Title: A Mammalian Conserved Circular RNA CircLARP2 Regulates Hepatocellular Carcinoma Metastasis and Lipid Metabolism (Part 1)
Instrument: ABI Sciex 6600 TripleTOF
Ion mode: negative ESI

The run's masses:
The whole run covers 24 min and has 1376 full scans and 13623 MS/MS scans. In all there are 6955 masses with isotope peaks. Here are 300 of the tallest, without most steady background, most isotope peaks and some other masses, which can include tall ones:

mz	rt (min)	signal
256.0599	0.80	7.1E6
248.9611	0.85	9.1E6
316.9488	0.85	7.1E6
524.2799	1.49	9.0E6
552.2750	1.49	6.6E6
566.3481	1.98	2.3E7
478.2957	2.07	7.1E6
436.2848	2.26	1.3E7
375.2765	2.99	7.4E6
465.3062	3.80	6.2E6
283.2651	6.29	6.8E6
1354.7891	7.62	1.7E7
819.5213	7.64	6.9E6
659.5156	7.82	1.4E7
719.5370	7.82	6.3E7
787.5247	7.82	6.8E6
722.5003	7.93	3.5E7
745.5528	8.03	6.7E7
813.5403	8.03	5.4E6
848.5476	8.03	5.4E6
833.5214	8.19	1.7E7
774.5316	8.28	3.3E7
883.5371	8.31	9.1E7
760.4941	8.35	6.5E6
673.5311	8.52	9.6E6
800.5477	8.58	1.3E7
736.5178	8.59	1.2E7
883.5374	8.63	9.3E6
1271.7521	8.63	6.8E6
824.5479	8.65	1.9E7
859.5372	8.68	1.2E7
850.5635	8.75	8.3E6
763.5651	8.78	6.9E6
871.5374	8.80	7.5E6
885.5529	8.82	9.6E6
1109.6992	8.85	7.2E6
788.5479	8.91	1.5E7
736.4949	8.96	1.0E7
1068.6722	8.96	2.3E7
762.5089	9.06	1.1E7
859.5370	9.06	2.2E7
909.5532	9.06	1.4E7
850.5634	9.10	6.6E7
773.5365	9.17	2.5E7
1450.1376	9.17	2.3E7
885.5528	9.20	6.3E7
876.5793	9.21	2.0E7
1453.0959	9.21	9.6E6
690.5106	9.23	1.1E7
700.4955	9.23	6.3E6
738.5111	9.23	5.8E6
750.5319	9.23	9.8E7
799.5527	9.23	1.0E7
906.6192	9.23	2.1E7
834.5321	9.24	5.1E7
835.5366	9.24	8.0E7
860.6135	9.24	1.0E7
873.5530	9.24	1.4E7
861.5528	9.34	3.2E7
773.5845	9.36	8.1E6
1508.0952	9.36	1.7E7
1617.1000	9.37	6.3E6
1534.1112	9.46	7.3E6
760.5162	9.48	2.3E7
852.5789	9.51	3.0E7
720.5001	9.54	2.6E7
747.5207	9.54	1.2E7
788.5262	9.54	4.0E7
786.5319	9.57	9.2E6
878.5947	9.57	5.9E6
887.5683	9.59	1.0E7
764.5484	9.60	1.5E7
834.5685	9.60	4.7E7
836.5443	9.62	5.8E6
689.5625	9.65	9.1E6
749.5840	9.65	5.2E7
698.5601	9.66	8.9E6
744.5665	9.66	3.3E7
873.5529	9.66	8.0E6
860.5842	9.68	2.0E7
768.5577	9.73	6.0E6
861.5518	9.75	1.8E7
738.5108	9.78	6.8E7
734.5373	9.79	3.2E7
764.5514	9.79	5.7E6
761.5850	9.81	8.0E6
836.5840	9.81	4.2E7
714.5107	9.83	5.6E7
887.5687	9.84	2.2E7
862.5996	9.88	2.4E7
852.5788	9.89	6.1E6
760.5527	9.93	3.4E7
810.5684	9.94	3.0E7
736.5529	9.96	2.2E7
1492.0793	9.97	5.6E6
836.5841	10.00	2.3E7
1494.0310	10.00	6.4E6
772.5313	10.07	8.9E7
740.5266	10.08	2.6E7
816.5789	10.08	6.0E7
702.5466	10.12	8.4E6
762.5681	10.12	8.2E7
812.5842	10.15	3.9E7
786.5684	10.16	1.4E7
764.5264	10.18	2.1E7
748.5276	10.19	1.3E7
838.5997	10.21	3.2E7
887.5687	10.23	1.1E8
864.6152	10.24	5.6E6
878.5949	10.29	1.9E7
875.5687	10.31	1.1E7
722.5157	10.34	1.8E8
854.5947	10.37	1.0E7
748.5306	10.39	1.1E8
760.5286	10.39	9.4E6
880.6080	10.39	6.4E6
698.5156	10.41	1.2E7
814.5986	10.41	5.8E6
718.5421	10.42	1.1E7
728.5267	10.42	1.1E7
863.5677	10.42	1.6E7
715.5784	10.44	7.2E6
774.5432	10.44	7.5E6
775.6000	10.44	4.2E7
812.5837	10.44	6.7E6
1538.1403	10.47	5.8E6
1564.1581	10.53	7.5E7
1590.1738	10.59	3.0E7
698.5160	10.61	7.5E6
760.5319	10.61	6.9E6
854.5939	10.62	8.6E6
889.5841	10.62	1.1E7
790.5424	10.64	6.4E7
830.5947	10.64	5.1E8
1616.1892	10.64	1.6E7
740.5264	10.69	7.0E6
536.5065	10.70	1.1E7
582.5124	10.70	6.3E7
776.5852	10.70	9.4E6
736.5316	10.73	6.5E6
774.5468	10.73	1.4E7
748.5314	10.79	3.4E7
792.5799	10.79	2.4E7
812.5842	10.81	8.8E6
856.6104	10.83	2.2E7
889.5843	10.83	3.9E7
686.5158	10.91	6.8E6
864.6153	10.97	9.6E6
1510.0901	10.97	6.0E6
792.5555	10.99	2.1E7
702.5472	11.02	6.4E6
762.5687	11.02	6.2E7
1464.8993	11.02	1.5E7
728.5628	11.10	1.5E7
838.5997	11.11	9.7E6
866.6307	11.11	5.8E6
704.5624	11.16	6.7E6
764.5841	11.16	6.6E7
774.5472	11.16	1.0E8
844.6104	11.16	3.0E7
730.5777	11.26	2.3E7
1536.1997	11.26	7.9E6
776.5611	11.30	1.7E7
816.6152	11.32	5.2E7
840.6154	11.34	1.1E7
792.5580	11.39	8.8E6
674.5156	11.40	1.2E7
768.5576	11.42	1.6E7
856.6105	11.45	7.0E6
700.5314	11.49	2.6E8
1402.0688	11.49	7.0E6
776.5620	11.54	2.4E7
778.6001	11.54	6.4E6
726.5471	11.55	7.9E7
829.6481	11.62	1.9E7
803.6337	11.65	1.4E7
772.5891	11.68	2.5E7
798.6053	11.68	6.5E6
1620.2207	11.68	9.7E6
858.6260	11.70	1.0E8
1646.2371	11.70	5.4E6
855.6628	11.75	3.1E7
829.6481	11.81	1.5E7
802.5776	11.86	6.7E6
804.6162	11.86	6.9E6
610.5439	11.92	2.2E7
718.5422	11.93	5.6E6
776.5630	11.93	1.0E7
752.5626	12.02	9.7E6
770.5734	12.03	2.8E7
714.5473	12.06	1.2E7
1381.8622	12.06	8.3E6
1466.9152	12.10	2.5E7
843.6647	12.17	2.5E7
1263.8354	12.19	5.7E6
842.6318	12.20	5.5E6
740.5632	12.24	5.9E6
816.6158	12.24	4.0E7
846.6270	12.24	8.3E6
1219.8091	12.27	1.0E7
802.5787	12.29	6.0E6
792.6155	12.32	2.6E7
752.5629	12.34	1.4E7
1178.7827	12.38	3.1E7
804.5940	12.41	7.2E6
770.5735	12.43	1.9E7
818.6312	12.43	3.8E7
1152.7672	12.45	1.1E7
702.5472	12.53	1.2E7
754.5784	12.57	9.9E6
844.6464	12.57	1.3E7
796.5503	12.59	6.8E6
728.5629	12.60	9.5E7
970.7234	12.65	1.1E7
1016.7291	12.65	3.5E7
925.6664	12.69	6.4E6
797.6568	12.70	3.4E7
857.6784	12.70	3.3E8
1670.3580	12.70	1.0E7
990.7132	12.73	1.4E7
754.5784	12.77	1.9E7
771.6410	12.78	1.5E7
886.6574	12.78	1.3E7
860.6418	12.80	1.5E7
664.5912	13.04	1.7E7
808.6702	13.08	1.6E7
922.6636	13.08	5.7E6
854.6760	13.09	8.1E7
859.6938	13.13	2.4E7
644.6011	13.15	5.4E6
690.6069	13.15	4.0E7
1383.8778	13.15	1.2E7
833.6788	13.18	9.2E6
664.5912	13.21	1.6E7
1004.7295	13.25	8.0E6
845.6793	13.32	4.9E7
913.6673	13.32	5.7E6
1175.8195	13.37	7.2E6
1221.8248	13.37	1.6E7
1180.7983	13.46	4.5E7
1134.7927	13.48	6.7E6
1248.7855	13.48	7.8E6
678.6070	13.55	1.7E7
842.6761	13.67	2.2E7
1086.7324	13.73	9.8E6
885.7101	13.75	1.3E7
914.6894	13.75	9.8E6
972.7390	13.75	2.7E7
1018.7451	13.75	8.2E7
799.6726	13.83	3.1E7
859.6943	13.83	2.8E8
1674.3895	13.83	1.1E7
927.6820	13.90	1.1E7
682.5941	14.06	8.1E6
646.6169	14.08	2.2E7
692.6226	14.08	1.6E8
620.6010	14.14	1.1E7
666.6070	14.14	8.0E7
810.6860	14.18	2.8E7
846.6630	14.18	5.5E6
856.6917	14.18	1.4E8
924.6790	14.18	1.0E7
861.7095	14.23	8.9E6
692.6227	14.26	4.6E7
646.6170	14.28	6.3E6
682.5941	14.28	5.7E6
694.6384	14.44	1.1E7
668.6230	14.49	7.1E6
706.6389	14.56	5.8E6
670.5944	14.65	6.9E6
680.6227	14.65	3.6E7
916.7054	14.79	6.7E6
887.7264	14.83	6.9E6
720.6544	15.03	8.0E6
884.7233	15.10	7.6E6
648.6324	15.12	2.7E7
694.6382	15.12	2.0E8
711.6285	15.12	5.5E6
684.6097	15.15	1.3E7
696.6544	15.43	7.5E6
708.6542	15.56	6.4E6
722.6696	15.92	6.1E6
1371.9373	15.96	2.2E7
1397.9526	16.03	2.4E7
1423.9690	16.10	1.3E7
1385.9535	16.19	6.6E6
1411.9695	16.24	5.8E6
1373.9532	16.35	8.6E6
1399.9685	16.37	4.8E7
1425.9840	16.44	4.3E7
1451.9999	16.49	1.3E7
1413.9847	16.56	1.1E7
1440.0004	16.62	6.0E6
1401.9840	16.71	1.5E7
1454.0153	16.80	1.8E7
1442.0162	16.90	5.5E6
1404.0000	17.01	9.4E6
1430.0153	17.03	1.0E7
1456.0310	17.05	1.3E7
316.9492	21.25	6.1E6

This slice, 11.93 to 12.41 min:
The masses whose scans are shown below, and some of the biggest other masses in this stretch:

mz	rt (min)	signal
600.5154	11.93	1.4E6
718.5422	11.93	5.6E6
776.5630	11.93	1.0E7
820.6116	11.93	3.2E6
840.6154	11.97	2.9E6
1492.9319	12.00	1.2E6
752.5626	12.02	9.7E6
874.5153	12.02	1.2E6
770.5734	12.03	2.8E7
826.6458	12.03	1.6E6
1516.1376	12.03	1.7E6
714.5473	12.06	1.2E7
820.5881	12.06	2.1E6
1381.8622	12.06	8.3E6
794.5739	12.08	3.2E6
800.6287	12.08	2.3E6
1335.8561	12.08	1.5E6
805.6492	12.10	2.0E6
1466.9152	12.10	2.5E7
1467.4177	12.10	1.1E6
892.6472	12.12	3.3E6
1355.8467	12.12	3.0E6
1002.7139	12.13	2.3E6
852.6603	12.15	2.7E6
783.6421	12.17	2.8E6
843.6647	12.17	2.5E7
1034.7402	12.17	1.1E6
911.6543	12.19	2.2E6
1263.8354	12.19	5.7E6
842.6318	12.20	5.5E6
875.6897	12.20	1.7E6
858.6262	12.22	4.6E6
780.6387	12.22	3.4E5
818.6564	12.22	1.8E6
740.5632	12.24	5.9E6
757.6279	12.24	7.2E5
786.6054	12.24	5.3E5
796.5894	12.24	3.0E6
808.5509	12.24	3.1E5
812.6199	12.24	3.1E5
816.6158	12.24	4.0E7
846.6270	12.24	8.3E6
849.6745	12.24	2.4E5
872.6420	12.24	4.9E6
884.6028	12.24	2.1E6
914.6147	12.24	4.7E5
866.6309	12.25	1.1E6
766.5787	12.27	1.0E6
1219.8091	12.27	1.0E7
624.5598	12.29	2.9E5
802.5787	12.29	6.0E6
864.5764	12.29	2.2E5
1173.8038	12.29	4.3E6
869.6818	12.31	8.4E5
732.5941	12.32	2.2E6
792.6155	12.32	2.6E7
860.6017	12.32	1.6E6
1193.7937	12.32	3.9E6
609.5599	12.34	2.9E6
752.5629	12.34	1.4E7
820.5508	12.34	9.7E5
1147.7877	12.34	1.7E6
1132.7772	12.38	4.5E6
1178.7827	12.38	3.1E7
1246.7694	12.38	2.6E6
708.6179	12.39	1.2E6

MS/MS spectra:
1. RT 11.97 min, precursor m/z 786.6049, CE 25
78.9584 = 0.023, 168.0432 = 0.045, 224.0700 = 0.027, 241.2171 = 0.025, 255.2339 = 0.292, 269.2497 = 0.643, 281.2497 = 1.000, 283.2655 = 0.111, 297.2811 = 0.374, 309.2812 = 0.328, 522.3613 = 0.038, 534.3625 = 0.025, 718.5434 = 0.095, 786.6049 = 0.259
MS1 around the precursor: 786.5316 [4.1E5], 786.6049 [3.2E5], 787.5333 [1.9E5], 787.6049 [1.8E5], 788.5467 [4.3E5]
Ion C44H85NO8P-, likely [M-H]- of C44H86NO8P; structure open. Estimated probability 0.74. Class: Glycerophospholipids. The spectrum may be mixed.
Annotated peaks: 168.0432 C4H11NO4P-; 255.2339 C16H31O2-; 269.2497 C17H33O2-; 281.2497 C18H33O2-; 283.2655 C18H35O2-; 297.2811 C19H37O2-; 309.2812 C20H37O2-; 718.5434 C39H77NO8P- (C5H8 lost); 786.6049 C44H85NO8P- (precursor)

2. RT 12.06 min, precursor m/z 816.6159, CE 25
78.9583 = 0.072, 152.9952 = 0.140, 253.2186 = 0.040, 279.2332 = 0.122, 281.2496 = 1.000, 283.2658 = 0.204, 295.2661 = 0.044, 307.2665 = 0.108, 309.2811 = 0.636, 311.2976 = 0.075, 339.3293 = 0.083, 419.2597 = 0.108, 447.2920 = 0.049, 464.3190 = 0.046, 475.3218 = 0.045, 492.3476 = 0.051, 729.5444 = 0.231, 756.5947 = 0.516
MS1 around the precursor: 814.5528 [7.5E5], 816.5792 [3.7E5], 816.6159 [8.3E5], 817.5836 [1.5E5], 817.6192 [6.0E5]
A weak lead: PC O-36:2, C44H86NO7P, [M+HCOO]-. Estimated probability 0.51.
Annotated peaks: 253.2186 C16H29O2-; 279.2332 C18H31O2-; 281.2496 C18H33O2-; 283.2658 C18H35O2-; 295.2661 C19H35O2-; 309.2811 C20H37O2-; 419.2597 C28H35O3-; 447.2920 C30H39O3-; 475.3218 C25H48O6P-; 492.3476 C25H51NO6P-; 729.5444 C41H78O8P- (C4H9NO lost); 756.5947 C43H83NO7P- (C2H4O2 lost)

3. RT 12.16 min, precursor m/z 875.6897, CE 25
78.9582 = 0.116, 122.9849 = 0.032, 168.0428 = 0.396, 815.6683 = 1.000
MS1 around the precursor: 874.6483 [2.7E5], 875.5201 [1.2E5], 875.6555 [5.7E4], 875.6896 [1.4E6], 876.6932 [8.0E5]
Likely the lipid SM 42:1;O3 (C47H95N2O7P, [M+HCOO]-). Estimated probability 0.85.
Annotated peaks: 168.0428 C4H11NO4P-; 815.6683 C46H92N2O7P- (C2H4O2 lost)

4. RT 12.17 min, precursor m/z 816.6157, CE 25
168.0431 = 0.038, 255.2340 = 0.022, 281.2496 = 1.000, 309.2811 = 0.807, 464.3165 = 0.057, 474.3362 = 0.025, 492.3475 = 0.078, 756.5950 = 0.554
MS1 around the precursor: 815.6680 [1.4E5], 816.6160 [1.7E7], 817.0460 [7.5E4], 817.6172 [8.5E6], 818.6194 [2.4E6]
A weak lead: PC O-36:2, C44H86NO7P, [M+HCOO]-. Estimated probability 0.50.
Annotated peaks: 281.2496 C18H33O2-; 309.2811 C20H37O2-; 464.3165 C23H47NO6P-; 492.3475 C25H51NO6P-; 756.5950 C43H83NO7P- (C2H4O2 lost)

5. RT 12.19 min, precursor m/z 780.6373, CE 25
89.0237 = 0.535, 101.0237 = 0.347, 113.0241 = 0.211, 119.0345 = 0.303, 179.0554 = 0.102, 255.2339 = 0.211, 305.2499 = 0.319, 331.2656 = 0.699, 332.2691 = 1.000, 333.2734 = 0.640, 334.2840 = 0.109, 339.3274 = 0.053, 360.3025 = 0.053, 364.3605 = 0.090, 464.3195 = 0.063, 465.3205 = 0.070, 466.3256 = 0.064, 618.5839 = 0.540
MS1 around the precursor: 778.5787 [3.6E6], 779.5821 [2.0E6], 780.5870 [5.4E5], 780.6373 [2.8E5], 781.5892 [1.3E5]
Ion formula C46H86NO8-; adduct and structure open. The spectrum may be mixed.

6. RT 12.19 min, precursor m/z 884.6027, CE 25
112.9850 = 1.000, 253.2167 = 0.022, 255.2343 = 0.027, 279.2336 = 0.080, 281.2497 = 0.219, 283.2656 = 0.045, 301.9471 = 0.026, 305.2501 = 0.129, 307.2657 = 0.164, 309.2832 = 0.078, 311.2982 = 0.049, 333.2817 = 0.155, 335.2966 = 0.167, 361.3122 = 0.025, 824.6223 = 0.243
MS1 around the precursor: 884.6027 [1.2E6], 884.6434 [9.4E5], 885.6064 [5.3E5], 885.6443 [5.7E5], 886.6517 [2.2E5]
Comes out with scan 2, and the two masses fit one molecule, C44H86NO7P, as [M+HCOO]- there and [M+HCOO+HCOONa]- here. So this ion is probably C46H88NNaO11P-.

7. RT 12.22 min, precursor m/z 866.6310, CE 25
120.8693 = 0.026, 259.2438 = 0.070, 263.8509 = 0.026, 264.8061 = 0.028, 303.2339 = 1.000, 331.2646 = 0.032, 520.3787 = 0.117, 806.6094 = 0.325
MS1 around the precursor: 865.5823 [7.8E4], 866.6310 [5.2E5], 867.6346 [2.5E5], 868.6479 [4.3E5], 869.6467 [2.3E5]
A weak lead: PC O-40:5, C48H88NO7P, [M+HCOO]-. Estimated probability 0.58.
Annotated peaks: 259.2438 C19H31-; 303.2339 C20H31O2-; 520.3787 C27H55NO6P-; 806.6094 C47H85NO7P- (C2H4O2 lost)

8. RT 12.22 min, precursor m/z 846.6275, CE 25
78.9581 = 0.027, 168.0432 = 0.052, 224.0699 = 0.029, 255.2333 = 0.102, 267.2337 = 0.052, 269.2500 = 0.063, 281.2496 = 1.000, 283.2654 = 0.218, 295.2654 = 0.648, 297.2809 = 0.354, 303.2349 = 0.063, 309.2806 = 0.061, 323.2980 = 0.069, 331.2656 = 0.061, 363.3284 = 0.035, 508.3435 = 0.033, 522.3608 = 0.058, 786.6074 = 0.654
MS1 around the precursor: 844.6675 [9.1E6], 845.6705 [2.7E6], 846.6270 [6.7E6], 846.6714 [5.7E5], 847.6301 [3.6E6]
PC 37:1, C45H88NO8P, [M+HCOO]-; phosphatidylcholine by its class-specific fragments. Sum composition; the individual chains are not resolved.
Annotated peaks: 168.0432 C4H11NO4P-; 255.2333 C16H31O2-; 267.2337 C17H31O2-; 269.2500 C17H33O2-; 281.2496 C18H33O2-; 283.2654 C18H35O2-; 295.2654 C19H35O2-; 297.2809 C19H37O2-; 309.2806 C20H37O2-; 331.2656 C22H35O2-

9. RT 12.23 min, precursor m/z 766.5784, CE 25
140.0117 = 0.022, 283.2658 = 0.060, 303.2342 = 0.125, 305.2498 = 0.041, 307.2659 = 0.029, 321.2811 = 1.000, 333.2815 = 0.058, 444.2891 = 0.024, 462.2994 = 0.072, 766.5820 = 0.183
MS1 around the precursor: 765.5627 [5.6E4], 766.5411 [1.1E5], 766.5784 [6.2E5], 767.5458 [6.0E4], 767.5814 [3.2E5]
Tentative composition C44H81NO7P-.
Annotated peaks: 283.2658 C18H35O2-; 303.2342 C20H31O2-; 305.2498 C20H33O2-; 321.2811 C21H37O2-; 333.2815 C22H37O2-; 462.2994 C23H45NO6P-; 766.5820 C44H81NO7P- (precursor)

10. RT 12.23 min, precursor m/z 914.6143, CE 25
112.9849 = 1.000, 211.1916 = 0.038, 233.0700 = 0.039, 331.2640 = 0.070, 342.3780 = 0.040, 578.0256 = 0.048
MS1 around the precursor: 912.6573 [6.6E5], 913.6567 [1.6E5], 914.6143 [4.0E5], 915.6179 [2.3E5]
Comes out with scan 8, and the two masses fit one molecule, C45H88NO8P, as [M+HCOO]- there and [M+HCOO+HCOONa]- here. The ion is then C47H90NNaO12P-.

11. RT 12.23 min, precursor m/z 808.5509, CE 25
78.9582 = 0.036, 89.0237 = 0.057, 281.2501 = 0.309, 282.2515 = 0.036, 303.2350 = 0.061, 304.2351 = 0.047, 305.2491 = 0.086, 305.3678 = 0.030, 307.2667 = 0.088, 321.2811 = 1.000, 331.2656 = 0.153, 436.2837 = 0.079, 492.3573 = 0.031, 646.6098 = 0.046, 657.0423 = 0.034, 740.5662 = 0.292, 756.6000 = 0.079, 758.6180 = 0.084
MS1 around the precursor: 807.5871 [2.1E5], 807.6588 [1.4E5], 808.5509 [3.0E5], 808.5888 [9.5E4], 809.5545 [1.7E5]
Tentative composition C43H80NNaO9P-.
Annotated peaks: 281.2501 C18H33O2-; 305.2491 C20H33O2-; 321.2811 C21H37O2-; 331.2656 C22H35O2-

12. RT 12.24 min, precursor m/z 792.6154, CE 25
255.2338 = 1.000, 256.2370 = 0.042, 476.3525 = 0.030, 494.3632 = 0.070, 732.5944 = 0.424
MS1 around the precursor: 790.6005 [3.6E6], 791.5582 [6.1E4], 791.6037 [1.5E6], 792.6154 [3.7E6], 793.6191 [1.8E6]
A weak lead: PC O-34:0, C42H86NO7P, [M+HCOO]-. Estimated probability 0.68.
Annotated peaks: 255.2338 C16H31O2-; 494.3632 C25H53NO6P-; 732.5944 C41H83NO7P- (C2H4O2 lost)

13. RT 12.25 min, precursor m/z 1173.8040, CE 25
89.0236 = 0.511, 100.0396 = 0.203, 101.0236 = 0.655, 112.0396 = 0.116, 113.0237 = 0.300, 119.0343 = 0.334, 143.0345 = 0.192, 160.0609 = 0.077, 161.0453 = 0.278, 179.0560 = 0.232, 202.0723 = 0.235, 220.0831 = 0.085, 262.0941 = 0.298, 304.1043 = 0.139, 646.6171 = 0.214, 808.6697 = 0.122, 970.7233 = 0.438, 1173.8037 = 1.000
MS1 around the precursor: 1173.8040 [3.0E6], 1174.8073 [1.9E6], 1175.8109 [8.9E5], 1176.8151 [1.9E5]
Ion formula C62H113N2O18-; adduct and structure open.

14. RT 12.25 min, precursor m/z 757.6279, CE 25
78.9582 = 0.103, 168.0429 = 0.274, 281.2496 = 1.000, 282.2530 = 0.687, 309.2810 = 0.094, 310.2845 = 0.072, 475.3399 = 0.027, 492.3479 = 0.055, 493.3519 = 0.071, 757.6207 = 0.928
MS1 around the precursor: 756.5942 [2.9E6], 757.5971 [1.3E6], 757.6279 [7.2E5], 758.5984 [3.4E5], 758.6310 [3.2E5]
A weak lead: SM 38:1;O2, C43H87N2O6P, [M-H]-. Estimated probability 0.65. The spectrum may be mixed.
Annotated peaks: 168.0429 C4H11NO4P-; 281.2496 C18H33O2-; 309.2810 C20H37O2-; 492.3479 C25H51NO6P-; 757.6207 C43H86N2O6P- (precursor)

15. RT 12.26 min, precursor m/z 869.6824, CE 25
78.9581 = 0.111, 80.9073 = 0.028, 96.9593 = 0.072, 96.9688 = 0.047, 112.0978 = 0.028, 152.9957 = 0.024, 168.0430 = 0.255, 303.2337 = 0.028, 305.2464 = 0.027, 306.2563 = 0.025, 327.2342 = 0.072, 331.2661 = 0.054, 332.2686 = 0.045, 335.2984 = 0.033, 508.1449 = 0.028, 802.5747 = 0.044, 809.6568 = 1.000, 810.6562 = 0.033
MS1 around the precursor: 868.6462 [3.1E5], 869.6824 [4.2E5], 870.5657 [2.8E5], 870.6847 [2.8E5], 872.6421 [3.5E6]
A weak lead: SM 43:3;O2, C48H93N2O6P, [M+HCOO]-. Estimated probability 0.73.
Annotated peaks: 168.0430 C4H11NO4P-; 327.2342 C22H31O2-; 331.2661 C22H35O2-; 809.6568 C47H90N2O6P- (C2H4O2 lost)

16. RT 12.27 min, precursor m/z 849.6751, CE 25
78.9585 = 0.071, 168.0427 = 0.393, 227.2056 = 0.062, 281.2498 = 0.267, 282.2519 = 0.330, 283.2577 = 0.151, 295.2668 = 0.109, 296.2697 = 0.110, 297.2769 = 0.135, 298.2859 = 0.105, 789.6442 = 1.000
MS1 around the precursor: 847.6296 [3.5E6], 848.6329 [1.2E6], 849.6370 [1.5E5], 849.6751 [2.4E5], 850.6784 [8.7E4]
Ion formula C46H94N2O9P-; adduct and structure open.

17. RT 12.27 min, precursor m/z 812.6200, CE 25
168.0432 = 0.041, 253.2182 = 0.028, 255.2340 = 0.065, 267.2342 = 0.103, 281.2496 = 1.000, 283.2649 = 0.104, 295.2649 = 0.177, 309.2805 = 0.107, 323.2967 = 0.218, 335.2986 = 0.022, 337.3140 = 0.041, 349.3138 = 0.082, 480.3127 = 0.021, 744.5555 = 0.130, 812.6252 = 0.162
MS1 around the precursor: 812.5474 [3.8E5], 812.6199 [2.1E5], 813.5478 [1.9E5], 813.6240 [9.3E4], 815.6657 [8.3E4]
Ion C46H87NO8P-, likely [M-H]- of C46H88NO8P; structure open. Estimated probability 0.77. The spectrum may be mixed.
Annotated peaks: 168.0432 C4H11NO4P-; 255.2340 C16H31O2-; 267.2342 C17H31O2-; 281.2496 C18H33O2-; 283.2649 C18H35O2-; 295.2649 C19H35O2-; 309.2805 C20H37O2-; 323.2967 C21H39O2-; 744.5555 C41H79NO8P- (C5H8 lost); 812.6252 C46H87NO8P- (precursor)

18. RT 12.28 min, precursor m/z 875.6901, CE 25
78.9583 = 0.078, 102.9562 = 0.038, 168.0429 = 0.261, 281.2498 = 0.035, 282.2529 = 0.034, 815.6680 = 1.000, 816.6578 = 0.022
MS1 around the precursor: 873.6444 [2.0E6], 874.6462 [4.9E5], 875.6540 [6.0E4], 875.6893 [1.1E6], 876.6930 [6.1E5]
Likely the lipid SM 42:1;O3 (C47H95N2O7P, [M+HCOO]-). Estimated probability 0.85.
Annotated peaks: 168.0429 C4H11NO4P-; 815.6680 C46H92N2O7P- (C2H4O2 lost)

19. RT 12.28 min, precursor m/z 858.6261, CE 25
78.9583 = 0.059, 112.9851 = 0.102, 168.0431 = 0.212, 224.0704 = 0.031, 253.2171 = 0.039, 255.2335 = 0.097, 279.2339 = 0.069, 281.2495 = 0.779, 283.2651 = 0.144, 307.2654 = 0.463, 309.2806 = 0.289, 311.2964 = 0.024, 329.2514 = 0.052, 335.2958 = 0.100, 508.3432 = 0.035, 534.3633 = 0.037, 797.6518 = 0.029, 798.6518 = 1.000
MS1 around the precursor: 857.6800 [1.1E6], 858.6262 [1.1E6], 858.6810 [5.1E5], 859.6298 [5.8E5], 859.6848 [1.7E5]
Ion formula C47H89NO10P-; adduct and structure open. Estimated probability 0.94. Class: Glycerophospholipids.
Annotated peaks: 78.9583 O3P-; 168.0431 C4H11NO4P-; 255.2335 C16H31O2-; 279.2339 C18H31O2-; 281.2495 C18H33O2-; 283.2651 C18H35O2-; 307.2654 C20H35O2-; 309.2806 C20H37O2-; 335.2958 C22H39O2-

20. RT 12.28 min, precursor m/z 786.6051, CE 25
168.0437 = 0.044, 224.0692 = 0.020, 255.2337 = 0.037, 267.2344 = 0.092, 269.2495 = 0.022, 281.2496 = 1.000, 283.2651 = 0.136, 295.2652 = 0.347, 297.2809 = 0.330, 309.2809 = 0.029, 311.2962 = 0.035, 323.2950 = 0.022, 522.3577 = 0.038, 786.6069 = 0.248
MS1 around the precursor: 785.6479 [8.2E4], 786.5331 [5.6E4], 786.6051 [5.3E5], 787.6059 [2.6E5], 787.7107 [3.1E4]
Ion C44H85NO8P-, likely [M-H]- of C44H86NO8P; structure open. Estimated probability 0.76.
Annotated peaks: 168.0437 C4H11NO4P-; 267.2344 C17H31O2-; 281.2496 C18H33O2-; 283.2651 C18H35O2-; 295.2652 C19H35O2-; 297.2809 C19H37O2-; 786.6069 C44H85NO8P- (precursor)

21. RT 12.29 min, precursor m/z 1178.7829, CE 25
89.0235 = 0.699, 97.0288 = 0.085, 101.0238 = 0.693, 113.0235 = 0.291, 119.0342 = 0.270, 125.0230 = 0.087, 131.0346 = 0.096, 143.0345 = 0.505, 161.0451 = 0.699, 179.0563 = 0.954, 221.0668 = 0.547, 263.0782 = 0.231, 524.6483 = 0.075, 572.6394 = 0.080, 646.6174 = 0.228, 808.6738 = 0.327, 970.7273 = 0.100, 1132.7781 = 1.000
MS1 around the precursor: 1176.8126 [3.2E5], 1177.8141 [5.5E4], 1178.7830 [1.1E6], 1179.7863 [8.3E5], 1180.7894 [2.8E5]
Tentative composition C61H112NO20-. Estimated probability 0.87. Class: Sphingolipids. This ion alone may not settle the call.
Annotated peaks: 97.0288 C5H5O2-; 101.0238 C4H5O3-; 131.0346 C5H7O4-; 143.0345 C6H7O4-; 161.0451 C6H9O5-; 179.0563 C6H11O6-; 221.0668 C8H13O7-; 263.0782 C10H15O8-; 1132.7781 C60H110NO18- (CH2O2 lost)

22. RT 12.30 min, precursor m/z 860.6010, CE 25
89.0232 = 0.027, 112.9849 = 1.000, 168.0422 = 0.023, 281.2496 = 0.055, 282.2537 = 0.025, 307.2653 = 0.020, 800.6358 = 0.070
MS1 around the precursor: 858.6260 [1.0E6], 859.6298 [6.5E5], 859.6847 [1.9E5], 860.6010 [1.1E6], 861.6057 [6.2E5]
Appears at about the same time as scan 12, and together they fit one molecule, C42H86NO7P, as [M+HCOO]- there and [M+HCOO+HCOONa]- here. That would make the ion C44H88NNaO11P-.

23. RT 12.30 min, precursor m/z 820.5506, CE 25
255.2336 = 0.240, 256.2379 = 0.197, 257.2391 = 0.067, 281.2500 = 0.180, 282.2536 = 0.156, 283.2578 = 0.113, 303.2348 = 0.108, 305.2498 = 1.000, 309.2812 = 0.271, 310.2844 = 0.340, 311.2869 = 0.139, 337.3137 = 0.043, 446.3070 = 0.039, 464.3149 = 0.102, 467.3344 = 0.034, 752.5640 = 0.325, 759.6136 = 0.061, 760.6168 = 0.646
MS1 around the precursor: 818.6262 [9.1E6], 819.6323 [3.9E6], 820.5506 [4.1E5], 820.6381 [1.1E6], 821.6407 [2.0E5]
Comes out with scan 9, and the two masses fit one molecule, C42H78NO5P, as [M+CH3COO]- there and [M+CF3COO]- here. Going by this scan only: Tentative composition C44H80NNaO9P-. This ion alone may not settle the call. Estimated probability 0.52. The spectrum may be mixed.
Annotated peaks: 255.2336 C16H31O2-; 281.2500 C18H33O2-; 303.2348 C20H31O2-; 305.2498 C20H33O2-; 309.2812 C20H37O2-; 752.5640 C43H79NO7P- (CHNaO2 lost)

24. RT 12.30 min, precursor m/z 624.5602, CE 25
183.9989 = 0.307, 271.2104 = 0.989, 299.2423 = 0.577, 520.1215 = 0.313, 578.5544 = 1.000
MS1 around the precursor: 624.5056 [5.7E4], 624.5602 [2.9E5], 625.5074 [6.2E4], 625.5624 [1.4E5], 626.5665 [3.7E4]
Tentative composition C38H74NO5-. Some main peaks are unassigned, so the spectrum may be mixed.

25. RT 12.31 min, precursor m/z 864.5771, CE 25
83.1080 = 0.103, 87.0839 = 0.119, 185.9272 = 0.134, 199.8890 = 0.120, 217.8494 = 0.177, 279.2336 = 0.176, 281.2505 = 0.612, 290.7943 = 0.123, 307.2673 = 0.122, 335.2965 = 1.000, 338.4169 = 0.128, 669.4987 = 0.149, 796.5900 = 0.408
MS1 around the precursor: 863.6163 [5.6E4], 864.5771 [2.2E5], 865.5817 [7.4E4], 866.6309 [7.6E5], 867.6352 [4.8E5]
Likely the lipid PE 40:3 (C45H84NO8P, [M-H+HCOONa]-). This ion alone may not settle the call. Estimated probability 0.85.
Annotated peaks: 279.2336 C18H31O2-; 281.2505 C18H33O2-; 335.2965 C22H39O2-; 796.5900 C45H83NO8P- (CHNaO2 lost)

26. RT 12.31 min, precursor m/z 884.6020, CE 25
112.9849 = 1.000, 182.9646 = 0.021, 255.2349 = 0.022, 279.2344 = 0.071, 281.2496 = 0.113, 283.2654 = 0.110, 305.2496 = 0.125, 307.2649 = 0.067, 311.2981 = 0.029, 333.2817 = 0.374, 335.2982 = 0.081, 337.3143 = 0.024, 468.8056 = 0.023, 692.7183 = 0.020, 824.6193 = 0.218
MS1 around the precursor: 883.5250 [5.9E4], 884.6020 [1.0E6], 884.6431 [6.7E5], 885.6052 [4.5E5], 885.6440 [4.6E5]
This mass peaks at the same time as that of scan 2, and together they fit one molecule, C44H86NO7P, as [M+HCOO]- there and [M+HCOO+HCOONa]- here. The ion is then C46H88NNaO11P-.

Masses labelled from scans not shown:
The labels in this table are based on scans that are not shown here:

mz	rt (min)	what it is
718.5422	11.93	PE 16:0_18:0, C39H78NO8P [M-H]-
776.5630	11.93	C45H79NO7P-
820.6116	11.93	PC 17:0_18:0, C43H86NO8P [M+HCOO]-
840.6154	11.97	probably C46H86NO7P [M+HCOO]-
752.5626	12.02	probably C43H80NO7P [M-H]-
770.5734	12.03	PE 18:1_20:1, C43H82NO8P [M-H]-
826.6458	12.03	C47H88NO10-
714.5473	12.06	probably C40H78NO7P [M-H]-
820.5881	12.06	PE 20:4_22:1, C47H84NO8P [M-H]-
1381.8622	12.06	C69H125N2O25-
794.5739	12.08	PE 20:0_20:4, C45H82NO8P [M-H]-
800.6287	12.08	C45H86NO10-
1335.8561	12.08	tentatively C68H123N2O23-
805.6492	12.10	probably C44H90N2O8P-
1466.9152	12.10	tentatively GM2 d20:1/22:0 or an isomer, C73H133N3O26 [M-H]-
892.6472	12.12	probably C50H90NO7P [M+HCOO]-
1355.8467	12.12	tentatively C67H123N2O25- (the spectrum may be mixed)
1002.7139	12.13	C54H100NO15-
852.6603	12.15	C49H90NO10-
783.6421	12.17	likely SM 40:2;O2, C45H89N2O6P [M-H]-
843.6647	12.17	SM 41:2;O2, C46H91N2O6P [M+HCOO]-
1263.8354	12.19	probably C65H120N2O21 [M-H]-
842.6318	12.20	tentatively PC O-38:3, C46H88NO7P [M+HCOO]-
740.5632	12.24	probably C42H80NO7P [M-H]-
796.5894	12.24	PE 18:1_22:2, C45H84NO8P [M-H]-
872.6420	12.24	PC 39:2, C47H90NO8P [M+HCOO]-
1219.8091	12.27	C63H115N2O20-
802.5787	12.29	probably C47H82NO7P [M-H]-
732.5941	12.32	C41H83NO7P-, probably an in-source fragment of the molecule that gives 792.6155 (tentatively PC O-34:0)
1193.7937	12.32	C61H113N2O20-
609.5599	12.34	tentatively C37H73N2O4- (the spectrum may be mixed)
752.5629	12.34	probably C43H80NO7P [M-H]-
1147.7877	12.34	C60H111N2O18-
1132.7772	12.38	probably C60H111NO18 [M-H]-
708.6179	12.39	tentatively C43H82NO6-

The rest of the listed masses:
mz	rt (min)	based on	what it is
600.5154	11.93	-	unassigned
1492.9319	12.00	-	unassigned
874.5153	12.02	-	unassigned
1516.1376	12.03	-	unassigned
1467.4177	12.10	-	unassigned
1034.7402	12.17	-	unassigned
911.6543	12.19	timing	probably [M+HCOO+HCOONa]- of the molecule that gives 843.6647 (SM 41:2;O2)
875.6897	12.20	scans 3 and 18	likely SM 42:1;O3, C47H95N2O7P [M+HCOO]-
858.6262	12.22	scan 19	C47H89NO10P-
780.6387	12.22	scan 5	probably C46H86NO8- (the spectrum may be mixed)
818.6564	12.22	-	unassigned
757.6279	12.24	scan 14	tentatively SM 38:1;O2, C43H87N2O6P [M-H]- (the spectrum may be mixed)
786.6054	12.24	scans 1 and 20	probably C44H86NO8P [M-H]- (the spectrum may be mixed)
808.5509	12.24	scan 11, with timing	probably [M-H+HCOONa]- of the molecule that gives 740.5632 (C42H80NO7P)
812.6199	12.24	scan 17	probably C46H88NO8P [M-H]- (the spectrum may be mixed)
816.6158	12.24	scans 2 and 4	tentatively PC O-36:2, C44H86NO7P [M+HCOO]-
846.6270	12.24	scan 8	PC 37:1, C45H88NO8P [M+HCOO]-
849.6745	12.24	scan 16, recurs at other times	probably C46H94N2O9P- (perhaps background, or a peak's tail)
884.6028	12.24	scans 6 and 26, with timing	probably [M+HCOO+HCOONa]- of the molecule that gives 816.6158 (tentatively PC O-36:2)
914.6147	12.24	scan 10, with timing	probably [M+HCOO+HCOONa]- of the molecule that gives 846.6270 (PC 37:1)
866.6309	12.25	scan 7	tentatively PC O-40:5, C48H88NO7P [M+HCOO]-
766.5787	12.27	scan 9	tentatively C44H81NO7P-
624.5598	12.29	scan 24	tentatively C38H74NO5- (the spectrum may be mixed)
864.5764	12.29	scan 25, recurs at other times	likely PE 40:3, C45H84NO8P [M-H+HCOONa]- (perhaps background, or a peak's tail)
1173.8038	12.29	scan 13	probably C62H113N2O18-
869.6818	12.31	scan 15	tentatively SM 43:3;O2, C48H93N2O6P [M+HCOO]-
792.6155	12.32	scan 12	tentatively PC O-34:0, C42H86NO7P [M+HCOO]-
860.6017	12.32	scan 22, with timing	probably [M+HCOO+HCOONa]- of the molecule that gives 792.6155 (tentatively PC O-34:0)
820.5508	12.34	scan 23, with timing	probably [M-H+HCOONa]- of the molecule that gives 752.5629 (C43H80NO7P)
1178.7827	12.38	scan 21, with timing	probably [M+HCOO]- of the molecule that gives 1132.7772 (C60H111NO18)
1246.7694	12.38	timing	probably [M+CF3COO]- of the molecule that gives 1132.7772 (C60H111NO18)

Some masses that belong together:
- At 12.17 min, 2 masses probably come from one molecule, SM 41:2;O2 (C46H91N2O6P): 843.6647 [M+HCOO]- and 911.6543 [M+HCOO+HCOONa]-.
- At 12.24 min, 2 masses probably come from one molecule, PC 37:1 (C45H88NO8P): 846.6270 [M+HCOO]- and 914.6147 [M+HCOO+HCOONa]-.
- At 12.24 min, 2 masses probably come from one molecule, tentatively PC O-36:2 (C44H86NO7P): 816.6158 [M+HCOO]- and 884.6028 [M+HCOO+HCOONa]-.
- At 12.24 min, 2 masses probably come from one molecule, C42H80NO7P: 740.5632 [M-H]- and 808.5509 [M-H+HCOONa]-.
- At 12.32 min, 3 masses probably come from one molecule, tentatively PC O-34:0 (C42H86NO7P): 792.6155 [M+HCOO]-, 860.6017 [M+HCOO+HCOONa]- and 732.5941 fragment.
- At 12.34 min, 2 masses probably come from one molecule, C43H80NO7P: 752.5629 [M-H]- and 820.5508 [M-H+HCOONa]-.
- At 12.38 min, 3 masses probably come from one molecule, C60H111NO18: 1132.7772 [M-H]-, 1178.7827 [M+HCOO]- and 1246.7694 [M+CF3COO]-.